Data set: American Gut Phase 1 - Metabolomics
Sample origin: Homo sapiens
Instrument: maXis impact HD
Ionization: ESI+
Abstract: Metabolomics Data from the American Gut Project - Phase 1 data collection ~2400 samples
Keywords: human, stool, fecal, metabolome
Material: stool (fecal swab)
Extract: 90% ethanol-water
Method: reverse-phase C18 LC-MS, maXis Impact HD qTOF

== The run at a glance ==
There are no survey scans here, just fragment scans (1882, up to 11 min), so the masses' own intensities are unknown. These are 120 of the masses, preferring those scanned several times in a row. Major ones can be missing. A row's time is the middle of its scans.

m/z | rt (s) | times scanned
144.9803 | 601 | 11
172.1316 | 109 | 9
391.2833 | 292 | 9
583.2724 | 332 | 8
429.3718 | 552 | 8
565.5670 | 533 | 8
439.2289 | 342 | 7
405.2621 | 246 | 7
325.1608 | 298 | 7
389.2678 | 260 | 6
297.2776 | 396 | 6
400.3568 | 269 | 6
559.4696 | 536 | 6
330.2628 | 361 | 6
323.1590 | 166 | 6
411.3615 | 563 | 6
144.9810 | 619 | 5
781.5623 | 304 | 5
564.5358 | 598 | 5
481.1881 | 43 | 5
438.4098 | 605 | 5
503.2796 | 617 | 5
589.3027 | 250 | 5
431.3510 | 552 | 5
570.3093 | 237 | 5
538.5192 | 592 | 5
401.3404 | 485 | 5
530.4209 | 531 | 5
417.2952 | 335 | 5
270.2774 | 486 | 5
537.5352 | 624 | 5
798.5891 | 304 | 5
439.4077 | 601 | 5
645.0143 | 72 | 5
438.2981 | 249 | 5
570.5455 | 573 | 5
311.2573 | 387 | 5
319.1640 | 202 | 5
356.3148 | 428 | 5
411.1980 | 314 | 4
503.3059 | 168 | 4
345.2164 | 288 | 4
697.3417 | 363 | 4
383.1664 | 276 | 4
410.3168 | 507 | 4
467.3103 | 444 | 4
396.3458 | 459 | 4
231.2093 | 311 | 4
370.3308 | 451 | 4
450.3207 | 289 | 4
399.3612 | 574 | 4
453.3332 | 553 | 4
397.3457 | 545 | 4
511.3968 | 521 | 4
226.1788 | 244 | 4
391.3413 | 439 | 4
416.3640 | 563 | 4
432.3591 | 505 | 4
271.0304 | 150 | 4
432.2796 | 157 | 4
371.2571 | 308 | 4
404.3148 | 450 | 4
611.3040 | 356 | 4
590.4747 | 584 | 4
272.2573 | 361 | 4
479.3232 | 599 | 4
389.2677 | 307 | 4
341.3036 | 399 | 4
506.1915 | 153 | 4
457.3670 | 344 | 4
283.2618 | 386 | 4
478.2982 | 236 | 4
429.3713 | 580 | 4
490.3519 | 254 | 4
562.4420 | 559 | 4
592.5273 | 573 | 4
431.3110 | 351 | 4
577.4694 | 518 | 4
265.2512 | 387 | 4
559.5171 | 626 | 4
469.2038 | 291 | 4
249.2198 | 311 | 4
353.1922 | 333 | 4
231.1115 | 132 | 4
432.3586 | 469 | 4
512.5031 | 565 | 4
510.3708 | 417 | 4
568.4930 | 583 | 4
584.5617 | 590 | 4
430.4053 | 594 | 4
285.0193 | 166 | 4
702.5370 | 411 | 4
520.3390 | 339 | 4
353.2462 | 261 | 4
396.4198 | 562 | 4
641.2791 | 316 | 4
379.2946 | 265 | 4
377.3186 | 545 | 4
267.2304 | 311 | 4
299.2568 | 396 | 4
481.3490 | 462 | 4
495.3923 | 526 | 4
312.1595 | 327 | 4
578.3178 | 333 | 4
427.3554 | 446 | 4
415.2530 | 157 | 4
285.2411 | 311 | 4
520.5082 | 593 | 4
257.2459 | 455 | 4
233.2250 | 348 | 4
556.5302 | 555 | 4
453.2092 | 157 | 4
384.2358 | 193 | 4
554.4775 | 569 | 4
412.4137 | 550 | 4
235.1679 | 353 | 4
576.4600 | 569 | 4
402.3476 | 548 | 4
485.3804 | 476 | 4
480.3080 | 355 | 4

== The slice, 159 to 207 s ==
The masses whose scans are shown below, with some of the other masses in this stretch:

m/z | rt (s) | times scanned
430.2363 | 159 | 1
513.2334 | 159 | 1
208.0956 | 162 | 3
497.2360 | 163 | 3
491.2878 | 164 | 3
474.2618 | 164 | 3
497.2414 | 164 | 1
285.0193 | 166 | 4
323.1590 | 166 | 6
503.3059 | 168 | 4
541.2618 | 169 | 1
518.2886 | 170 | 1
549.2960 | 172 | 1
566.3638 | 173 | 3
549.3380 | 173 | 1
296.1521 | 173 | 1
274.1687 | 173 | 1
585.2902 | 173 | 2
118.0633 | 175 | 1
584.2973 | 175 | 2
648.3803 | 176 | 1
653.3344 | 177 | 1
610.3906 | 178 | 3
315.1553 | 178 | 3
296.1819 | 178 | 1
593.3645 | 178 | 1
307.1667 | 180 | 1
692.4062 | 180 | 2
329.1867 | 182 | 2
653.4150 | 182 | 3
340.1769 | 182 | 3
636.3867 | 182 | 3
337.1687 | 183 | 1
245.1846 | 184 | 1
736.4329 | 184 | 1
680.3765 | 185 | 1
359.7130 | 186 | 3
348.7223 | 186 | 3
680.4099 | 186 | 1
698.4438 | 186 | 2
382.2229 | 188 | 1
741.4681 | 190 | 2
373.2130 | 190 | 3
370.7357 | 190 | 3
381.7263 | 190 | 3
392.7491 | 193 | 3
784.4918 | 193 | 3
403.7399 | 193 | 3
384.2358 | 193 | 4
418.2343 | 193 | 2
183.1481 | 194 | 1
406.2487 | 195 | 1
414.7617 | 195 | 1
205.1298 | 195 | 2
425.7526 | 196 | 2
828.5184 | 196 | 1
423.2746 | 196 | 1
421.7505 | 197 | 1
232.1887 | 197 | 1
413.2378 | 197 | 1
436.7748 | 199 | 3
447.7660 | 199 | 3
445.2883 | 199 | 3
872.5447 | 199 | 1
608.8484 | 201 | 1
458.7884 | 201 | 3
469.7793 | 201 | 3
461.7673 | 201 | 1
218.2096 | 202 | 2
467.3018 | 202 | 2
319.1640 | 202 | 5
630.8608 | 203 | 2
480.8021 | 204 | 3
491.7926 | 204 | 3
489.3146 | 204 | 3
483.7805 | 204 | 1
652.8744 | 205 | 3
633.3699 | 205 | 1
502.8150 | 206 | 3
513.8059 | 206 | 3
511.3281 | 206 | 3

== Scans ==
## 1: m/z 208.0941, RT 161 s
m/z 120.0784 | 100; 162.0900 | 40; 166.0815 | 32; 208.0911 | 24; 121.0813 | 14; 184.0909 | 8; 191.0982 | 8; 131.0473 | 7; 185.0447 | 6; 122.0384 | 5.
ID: C9H15NNaO3+; most likely C9H15NO3 as [M+Na]+. No structure assigned. Class: Carboxylic acids and derivatives.
Peak assignments: 120.0784 C6H11NNa+; 131.0473 C9H7O+; 166.0815 C7H13NNaO2+; 208.0911 C9H15NNaO3+ precursor

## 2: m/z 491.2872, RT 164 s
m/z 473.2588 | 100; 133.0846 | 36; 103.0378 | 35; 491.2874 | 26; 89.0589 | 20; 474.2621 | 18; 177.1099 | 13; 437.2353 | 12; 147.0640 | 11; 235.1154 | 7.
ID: Best ion formula, uncertain: C28H44O5P+. This spectrum alone may not be enough to confirm it.

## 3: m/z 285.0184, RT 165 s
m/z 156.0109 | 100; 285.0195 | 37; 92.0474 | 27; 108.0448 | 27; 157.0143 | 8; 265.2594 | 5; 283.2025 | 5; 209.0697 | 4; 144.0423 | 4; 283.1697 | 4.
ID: [M+H]+ of C10H9ClN4O2S; best candidate, uncertain: Sulfachloropyridazine, Nc1ccc(S(=O)(=O)Nc2ccc(Cl)nn2)cc1. A better scan would help confirm this.
Peak assignments: 156.0109 C6H6NO2S+; 285.0195 C10H10ClN4O2S+ precursor
Chance of each structure for C10H9ClN4O2S [M+H]+: Sulfachloropyridazine, Nc1ccc(S(=O)(=O)Nc2ccc(Cl)nn2)cc1: 53%; Sulfaclozine, Nc1ccc(S(=O)(=O)Nc2cncc(Cl)n2)cc1: 32%; something else: 15%

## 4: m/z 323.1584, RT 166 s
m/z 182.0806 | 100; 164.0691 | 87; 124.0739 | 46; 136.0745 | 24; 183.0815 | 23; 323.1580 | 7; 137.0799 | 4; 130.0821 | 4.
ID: Best ion formula, uncertain: C16H23N2O5+.
Peak assignments: 124.0739 C7H10NO+; 136.0745 C8H10NO+; 164.0691 C9H10NO2+; 182.0806 C9H12NO3+; 323.1580 C16H23N2O5+ precursor

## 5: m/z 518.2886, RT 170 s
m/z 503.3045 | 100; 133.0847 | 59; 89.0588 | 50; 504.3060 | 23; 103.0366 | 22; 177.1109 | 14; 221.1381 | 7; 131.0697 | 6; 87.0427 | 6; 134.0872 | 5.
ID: Low-mass fragments fit 131.0697 C6H11O3+, 89.0588 C4H9O2+, 87.0427 C4H7O2+. Often a marker: 89.0588 (polyethylene glycol unit); isomers are possible.

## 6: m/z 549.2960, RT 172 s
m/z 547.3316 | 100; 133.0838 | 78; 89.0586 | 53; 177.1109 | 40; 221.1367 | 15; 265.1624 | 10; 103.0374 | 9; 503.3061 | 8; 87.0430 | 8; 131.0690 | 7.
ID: Low-mass fragments fit 103.0374 C4H7O3+, 89.0586 C4H9O2+, 87.0430 C4H7O2+. Often a marker: 89.0586 (polyethylene glycol unit); isomers are possible.

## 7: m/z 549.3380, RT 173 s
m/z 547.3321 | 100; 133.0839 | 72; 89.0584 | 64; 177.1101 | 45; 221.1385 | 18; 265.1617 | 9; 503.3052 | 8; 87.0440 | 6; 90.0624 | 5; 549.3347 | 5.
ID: Low-mass fragments fit 89.0584 C4H9O2+, 87.0440 C4H7O2+. Often a marker: 89.0584 (polyethylene glycol unit); isomers are possible.

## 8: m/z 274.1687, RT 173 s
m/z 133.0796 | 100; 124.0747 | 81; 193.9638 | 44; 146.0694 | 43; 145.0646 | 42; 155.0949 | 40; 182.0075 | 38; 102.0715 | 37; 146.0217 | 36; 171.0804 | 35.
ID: Unassigned.

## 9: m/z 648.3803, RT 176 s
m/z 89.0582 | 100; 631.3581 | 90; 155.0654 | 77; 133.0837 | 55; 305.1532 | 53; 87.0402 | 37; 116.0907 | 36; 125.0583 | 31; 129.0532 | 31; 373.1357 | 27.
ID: Ion formula C28H58NO15+; adduct and structure open. A better scan would help confirm this.

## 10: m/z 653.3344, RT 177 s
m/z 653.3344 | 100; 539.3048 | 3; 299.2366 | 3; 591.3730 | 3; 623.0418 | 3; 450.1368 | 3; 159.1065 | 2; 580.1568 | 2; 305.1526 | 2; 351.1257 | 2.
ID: Best ion formula, uncertain: C28H54NaO15+. Another ion of the same compound would help confirm this.

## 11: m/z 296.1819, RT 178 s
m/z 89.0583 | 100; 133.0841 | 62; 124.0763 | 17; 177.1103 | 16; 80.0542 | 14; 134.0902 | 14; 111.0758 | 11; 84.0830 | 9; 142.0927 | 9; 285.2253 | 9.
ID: Low-mass fragments fit 89.0583 C4H9O2+. Often a marker: 89.0583 (polyethylene glycol unit); isomers are possible.

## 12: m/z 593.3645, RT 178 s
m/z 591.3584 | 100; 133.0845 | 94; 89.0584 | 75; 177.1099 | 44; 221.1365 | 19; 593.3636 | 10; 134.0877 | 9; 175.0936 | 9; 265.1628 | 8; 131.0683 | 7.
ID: Low-mass fragments fit 89.0584 C4H9O2+. Often a marker: 89.0584 (polyethylene glycol unit); isomers are possible.

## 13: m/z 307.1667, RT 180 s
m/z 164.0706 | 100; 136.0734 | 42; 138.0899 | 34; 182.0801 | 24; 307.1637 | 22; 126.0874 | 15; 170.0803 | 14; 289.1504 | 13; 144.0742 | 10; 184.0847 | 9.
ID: Best ion formula, uncertain: C16H23N2O4+. A better scan would help confirm this.
Peak assignments: 136.0734 C8H10NO+; 138.0899 C8H12NO+; 170.0803 C8H12NO3+; 182.0801 C9H12NO3+; 289.1504 C16H21N2O3+; 307.1637 C16H23N2O4+ precursor

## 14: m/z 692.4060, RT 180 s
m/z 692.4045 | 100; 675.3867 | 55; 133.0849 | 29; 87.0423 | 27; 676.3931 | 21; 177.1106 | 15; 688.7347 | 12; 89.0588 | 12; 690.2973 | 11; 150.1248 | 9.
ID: Ion formula C30H62NO16+; adduct and structure open. A better scan would help confirm this.

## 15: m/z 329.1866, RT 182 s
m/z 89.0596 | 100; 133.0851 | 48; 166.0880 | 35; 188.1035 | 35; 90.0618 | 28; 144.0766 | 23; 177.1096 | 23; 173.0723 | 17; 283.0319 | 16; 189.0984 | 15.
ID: Low-mass fragments fit 133.0851 C6H13O3+, 89.0596 C4H9O2+. Often a marker: 133.0851 (polyethylene glycol unit), 89.0596 (polyethylene glycol unit); isomers are possible.

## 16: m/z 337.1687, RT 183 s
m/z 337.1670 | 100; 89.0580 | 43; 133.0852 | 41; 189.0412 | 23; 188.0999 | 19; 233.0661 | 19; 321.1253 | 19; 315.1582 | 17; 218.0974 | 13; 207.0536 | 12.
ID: Low-mass fragments fit 133.0852 C6H13O3+, 89.0580 C4H9O2+. Often a marker: 133.0852 (polyethylene glycol unit), 89.0580 (polyethylene glycol unit); isomers are possible.

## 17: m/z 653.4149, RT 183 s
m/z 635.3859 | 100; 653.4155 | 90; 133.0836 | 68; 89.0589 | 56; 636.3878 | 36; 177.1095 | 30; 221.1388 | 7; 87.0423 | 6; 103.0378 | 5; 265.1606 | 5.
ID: Low-mass fragments fit 103.0378 C4H7O3+, 89.0589 C4H9O2+, 87.0423 C4H7O2+. Often a marker: 89.0589 (polyethylene glycol unit); isomers are possible.

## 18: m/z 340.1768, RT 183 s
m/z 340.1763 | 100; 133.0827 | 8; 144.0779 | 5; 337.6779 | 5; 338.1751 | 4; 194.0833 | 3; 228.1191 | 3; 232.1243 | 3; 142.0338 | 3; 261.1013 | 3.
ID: Not annotated.

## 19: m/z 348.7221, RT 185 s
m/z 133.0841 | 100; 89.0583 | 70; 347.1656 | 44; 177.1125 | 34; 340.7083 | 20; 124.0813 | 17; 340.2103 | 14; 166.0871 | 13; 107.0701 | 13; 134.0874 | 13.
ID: Low-mass fragments fit 107.0701 C4H11O3+, 89.0583 C4H9O2+. Often a marker: 89.0583 (polyethylene glycol unit); isomers are possible.

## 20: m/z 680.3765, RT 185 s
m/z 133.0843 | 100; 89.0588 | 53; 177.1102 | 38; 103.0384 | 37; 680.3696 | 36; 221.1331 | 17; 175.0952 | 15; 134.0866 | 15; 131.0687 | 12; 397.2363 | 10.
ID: Tentative formulas, best first: C39H54NO9+ 0.19. Low-mass fragments fit 103.0384 C4H7O3+, 89.0588 C4H9O2+. Often a marker: 89.0588 (polyethylene glycol unit); isomers are possible.

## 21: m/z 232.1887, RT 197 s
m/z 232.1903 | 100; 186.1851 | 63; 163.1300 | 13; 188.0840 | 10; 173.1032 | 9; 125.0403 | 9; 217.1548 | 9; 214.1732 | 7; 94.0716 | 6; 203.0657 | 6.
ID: Ion formula C12H26NO3+; adduct and structure open. A better scan would help confirm this.

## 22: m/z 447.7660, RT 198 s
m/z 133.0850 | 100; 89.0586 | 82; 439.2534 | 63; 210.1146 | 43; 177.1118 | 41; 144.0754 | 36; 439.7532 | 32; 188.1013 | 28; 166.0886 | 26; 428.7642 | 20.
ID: Low-mass fragments fit 89.0586 C4H9O2+. Often a marker: 89.0586 (polyethylene glycol unit); isomers are possible.

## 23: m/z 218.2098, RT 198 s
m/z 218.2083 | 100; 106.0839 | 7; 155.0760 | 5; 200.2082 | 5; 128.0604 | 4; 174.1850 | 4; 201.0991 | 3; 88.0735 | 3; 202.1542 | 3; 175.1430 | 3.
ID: Ion formula C12H28NO2+; adduct and structure open. A better scan would help confirm this.

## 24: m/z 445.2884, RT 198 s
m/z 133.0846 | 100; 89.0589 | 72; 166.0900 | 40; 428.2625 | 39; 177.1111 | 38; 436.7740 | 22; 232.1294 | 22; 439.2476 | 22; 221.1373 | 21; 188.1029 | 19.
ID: Low-mass fragments fit 89.0589 C4H9O2+. Often a marker: 89.0589 (polyethylene glycol unit); isomers are possible.

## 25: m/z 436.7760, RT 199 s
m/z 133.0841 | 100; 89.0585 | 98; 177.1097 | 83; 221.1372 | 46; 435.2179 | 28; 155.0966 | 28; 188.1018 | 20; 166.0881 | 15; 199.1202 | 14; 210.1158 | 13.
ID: Low-mass fragments fit 89.0585 C4H9O2+. Often a marker: 89.0585 (polyethylene glycol unit); isomers are possible.

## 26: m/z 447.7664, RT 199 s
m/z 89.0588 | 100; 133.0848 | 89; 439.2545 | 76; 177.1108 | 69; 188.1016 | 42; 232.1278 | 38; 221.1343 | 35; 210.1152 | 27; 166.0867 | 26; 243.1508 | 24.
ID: Low-mass fragments fit 89.0588 C4H9O2+. Often a marker: 89.0588 (polyethylene glycol unit); isomers are possible.

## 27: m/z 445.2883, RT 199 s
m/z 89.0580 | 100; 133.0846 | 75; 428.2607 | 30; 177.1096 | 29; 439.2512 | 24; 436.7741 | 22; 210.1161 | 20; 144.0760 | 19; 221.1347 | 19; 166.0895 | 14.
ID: Mass differences fit NH3 to 428.2607. Low-mass fragments fit 89.0580 C4H9O2+. Often a marker: 89.0580 (polyethylene glycol unit); isomers are possible.

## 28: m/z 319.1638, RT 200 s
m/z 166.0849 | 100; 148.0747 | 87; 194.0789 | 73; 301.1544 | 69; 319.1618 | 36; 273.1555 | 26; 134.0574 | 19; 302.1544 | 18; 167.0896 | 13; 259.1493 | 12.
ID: C17H23N2O4+; most likely C17H22N2O4 as [M+H]+. No structure assigned. A better scan would help confirm this.
Peak assignments: 148.0747 C9H10NO+; 166.0849 C9H12NO2+; 194.0789 C10H12NO3+; 273.1555 C16H21N2O2+; 319.1618 C17H23N2O4+ precursor
Chance of each structure for C17H22N2O4 [M+H]+: CCc1c(Cc2[nH]c(C(=O)O)c(C)c2CC)[nH]c(C(=O)O)c1C: 11%; something else: 89%

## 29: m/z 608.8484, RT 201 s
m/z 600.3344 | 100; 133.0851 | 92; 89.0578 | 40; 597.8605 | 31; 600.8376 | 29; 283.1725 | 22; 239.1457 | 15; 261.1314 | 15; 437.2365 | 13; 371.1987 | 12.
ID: Low-mass fragments fit 133.0851 C6H13O3+, 89.0578 C4H9O2+. Often a marker: 133.0851 (polyethylene glycol unit), 89.0578 (polyethylene glycol unit); isomers are possible.

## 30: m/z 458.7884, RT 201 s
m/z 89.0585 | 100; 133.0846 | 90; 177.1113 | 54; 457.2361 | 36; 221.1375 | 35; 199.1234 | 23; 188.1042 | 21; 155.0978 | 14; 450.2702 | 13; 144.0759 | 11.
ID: Low-mass fragments fit 89.0585 C4H9O2+. Often a marker: 89.0585 (polyethylene glycol unit); isomers are possible.

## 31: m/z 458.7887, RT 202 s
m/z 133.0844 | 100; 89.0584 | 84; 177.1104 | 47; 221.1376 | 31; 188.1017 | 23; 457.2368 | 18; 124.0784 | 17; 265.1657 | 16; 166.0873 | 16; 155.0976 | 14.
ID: Low-mass fragments fit 89.0584 C4H9O2+. Often a marker: 89.0584 (polyethylene glycol unit); isomers are possible.

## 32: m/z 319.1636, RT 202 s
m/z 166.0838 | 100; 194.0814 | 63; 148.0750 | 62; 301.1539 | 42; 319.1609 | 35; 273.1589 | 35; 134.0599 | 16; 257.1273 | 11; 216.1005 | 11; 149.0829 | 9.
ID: C17H23N2O4+; most likely C17H22N2O4 as [M+H]+. No structure assigned.
Peak assignments: 134.0599 C8H8NO+; 148.0750 C9H10NO+; 166.0838 C9H12NO2+; 216.1005 C13H14NO2+; 257.1273 C15H17N2O2+; 273.1589 C16H21N2O2+; 301.1539 C17H21N2O3+; 319.1609 C17H23N2O4+ precursor

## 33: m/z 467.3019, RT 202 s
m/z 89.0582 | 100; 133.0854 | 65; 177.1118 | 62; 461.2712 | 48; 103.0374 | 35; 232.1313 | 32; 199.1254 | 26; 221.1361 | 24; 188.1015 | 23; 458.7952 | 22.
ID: Best ion formula, uncertain: C26H43O7+. A better scan would help confirm this.

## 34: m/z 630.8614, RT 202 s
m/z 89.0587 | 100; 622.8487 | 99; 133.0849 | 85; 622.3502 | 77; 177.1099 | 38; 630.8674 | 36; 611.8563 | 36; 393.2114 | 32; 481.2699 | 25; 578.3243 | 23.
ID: Low-mass fragments fit 89.0587 C4H9O2+. Often a marker: 89.0587 (polyethylene glycol unit); isomers are possible.

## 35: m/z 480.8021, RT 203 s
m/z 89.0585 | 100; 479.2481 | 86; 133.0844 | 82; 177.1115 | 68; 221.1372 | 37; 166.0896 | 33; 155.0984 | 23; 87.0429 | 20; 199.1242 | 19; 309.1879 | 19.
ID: Low-mass fragments fit 89.0585 C4H9O2+, 87.0429 C4H7O2+. Often a marker: 89.0585 (polyethylene glycol unit); isomers are possible.

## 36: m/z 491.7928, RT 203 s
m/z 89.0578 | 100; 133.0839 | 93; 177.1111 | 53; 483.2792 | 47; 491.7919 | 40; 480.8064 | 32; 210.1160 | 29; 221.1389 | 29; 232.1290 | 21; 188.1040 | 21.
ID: Low-mass fragments fit 89.0578 C4H9O2+. Often a marker: 89.0578 (polyethylene glycol unit); isomers are possible.

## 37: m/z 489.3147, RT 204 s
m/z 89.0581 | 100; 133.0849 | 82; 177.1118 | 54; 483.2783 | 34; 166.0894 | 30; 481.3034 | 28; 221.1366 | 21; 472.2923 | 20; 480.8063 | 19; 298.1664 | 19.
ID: Low-mass fragments fit 89.0581 C4H9O2+. Often a marker: 89.0581 (polyethylene glycol unit); isomers are possible.

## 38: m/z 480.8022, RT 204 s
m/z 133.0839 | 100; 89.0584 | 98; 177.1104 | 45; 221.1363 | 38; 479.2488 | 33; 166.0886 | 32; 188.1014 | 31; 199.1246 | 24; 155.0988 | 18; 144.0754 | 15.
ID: Low-mass fragments fit 89.0584 C4H9O2+. Often a marker: 89.0584 (polyethylene glycol unit); isomers are possible.

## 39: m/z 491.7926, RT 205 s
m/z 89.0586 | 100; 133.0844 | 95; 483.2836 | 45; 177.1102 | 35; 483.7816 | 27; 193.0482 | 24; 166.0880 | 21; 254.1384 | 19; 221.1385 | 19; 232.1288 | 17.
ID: Low-mass fragments fit 89.0586 C4H9O2+. Often a marker: 89.0586 (polyethylene glycol unit); isomers are possible.

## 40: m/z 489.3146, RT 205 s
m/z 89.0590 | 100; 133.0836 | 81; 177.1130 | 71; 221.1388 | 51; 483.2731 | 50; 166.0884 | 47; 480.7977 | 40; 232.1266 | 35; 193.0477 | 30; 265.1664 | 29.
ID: Low-mass fragments fit 89.0590 C4H9O2+. Often a marker: 89.0590 (polyethylene glycol unit); isomers are possible.

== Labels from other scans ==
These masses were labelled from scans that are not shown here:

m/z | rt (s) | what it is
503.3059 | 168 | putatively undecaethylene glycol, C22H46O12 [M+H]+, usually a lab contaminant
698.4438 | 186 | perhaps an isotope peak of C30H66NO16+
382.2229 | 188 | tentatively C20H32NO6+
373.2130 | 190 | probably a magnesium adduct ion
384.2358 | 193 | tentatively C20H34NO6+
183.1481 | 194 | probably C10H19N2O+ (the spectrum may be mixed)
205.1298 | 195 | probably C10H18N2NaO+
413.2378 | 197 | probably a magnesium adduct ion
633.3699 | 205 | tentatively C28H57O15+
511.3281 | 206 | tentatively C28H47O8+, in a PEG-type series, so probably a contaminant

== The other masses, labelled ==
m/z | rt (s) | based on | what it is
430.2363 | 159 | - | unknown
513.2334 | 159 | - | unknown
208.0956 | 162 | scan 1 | probably C9H15NO3 [M+Na]+
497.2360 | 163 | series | probably a PEG-type polymer or detergent, one of a series with steps of C2H4O
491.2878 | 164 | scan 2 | tentatively C28H44O5P+, in a PEG-type series, so probably a contaminant
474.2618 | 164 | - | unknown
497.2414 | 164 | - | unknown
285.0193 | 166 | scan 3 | tentatively Sulfachloropyridazine, C10H9ClN4O2S [M+H]+, often an added standard
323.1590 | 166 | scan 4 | tentatively C16H23N2O5+
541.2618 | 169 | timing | probably [M+K]+ of the molecule that gives 503.3059 (putatively undecaethylene glycol), usually a lab contaminant
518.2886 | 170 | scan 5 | unknown
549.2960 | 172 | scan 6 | unknown
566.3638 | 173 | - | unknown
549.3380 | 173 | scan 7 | unknown
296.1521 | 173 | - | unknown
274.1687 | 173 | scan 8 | unknown
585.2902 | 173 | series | probably a PEG-type polymer or detergent, one of a series with steps of C2H4O
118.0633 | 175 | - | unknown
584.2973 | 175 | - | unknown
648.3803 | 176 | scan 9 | probably C28H58NO15+
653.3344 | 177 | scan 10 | tentatively C28H54NaO15+
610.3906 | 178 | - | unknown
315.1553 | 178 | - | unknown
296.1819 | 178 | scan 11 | unknown
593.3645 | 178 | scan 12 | unknown
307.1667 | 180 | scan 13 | tentatively C16H23N2O4+
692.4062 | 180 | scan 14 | probably C30H62NO16+
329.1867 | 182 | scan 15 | unknown
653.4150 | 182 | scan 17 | unknown
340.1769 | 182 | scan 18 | unknown
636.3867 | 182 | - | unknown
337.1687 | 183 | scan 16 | unknown
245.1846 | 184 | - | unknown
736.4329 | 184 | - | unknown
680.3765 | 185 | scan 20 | unknown
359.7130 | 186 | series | probably a PEG-type polymer or detergent, one of a series with steps of C2H4O
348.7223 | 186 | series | probably a PEG-type polymer or detergent, one of a series with steps of C2H4O
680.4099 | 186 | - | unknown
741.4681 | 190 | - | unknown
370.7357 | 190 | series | probably a PEG-type polymer or detergent, one of a series with steps of C2H4O
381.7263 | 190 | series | probably a PEG-type polymer or detergent, one of a series with steps of C2H4O
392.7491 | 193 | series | probably a PEG-type polymer or detergent, one of a series with steps of C2H4O
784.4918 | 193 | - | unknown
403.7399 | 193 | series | probably a PEG-type polymer or detergent, one of a series with steps of C2H4O
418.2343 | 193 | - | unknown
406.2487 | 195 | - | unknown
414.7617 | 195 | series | probably a PEG-type polymer or detergent, one of a series with steps of C2H4O
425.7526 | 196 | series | probably a PEG-type polymer or detergent, one of a series with steps of C2H4O
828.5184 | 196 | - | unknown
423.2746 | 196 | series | probably a PEG-type polymer or detergent, one of a series with steps of C2H4O
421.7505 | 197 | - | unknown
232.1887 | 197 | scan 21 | probably C12H26NO3+
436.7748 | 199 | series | probably a PEG-type polymer or detergent, one of a series with steps of C2H4O
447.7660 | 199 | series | probably a PEG-type polymer or detergent, one of a series with steps of C2H4O
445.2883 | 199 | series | probably a PEG-type polymer or detergent, one of a series with steps of C2H4O
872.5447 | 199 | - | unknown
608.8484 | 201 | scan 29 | unknown
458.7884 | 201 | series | probably a PEG-type polymer or detergent, one of a series with steps of C2H4O
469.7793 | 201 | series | probably a PEG-type polymer or detergent, one of a series with steps of C2H4O
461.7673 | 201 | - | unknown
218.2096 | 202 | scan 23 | probably C12H28NO2+
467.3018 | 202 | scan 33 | tentatively C26H43O7+, in a PEG-type series, so probably a contaminant
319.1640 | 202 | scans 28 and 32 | probably C17H22N2O4 [M+H]+
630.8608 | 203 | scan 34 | unknown
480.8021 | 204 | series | probably a PEG-type polymer or detergent, one of a series with steps of C2H4O
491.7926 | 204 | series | probably a PEG-type polymer or detergent, one of a series with steps of C2H4O
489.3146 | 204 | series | probably a PEG-type polymer or detergent, one of a series with steps of C2H4O
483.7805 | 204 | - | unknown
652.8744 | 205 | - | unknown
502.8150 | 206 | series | probably a PEG-type polymer or detergent, one of a series with steps of C2H4O
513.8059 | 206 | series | probably a PEG-type polymer or detergent, one of a series with steps of C2H4O

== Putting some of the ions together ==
- At 168 s, 2 masses probably come from one molecule, putatively undecaethylene glycol (C22H46O12), usually a lab contaminant: 503.3059 [M+H]+ and 541.2618 [M+K]+.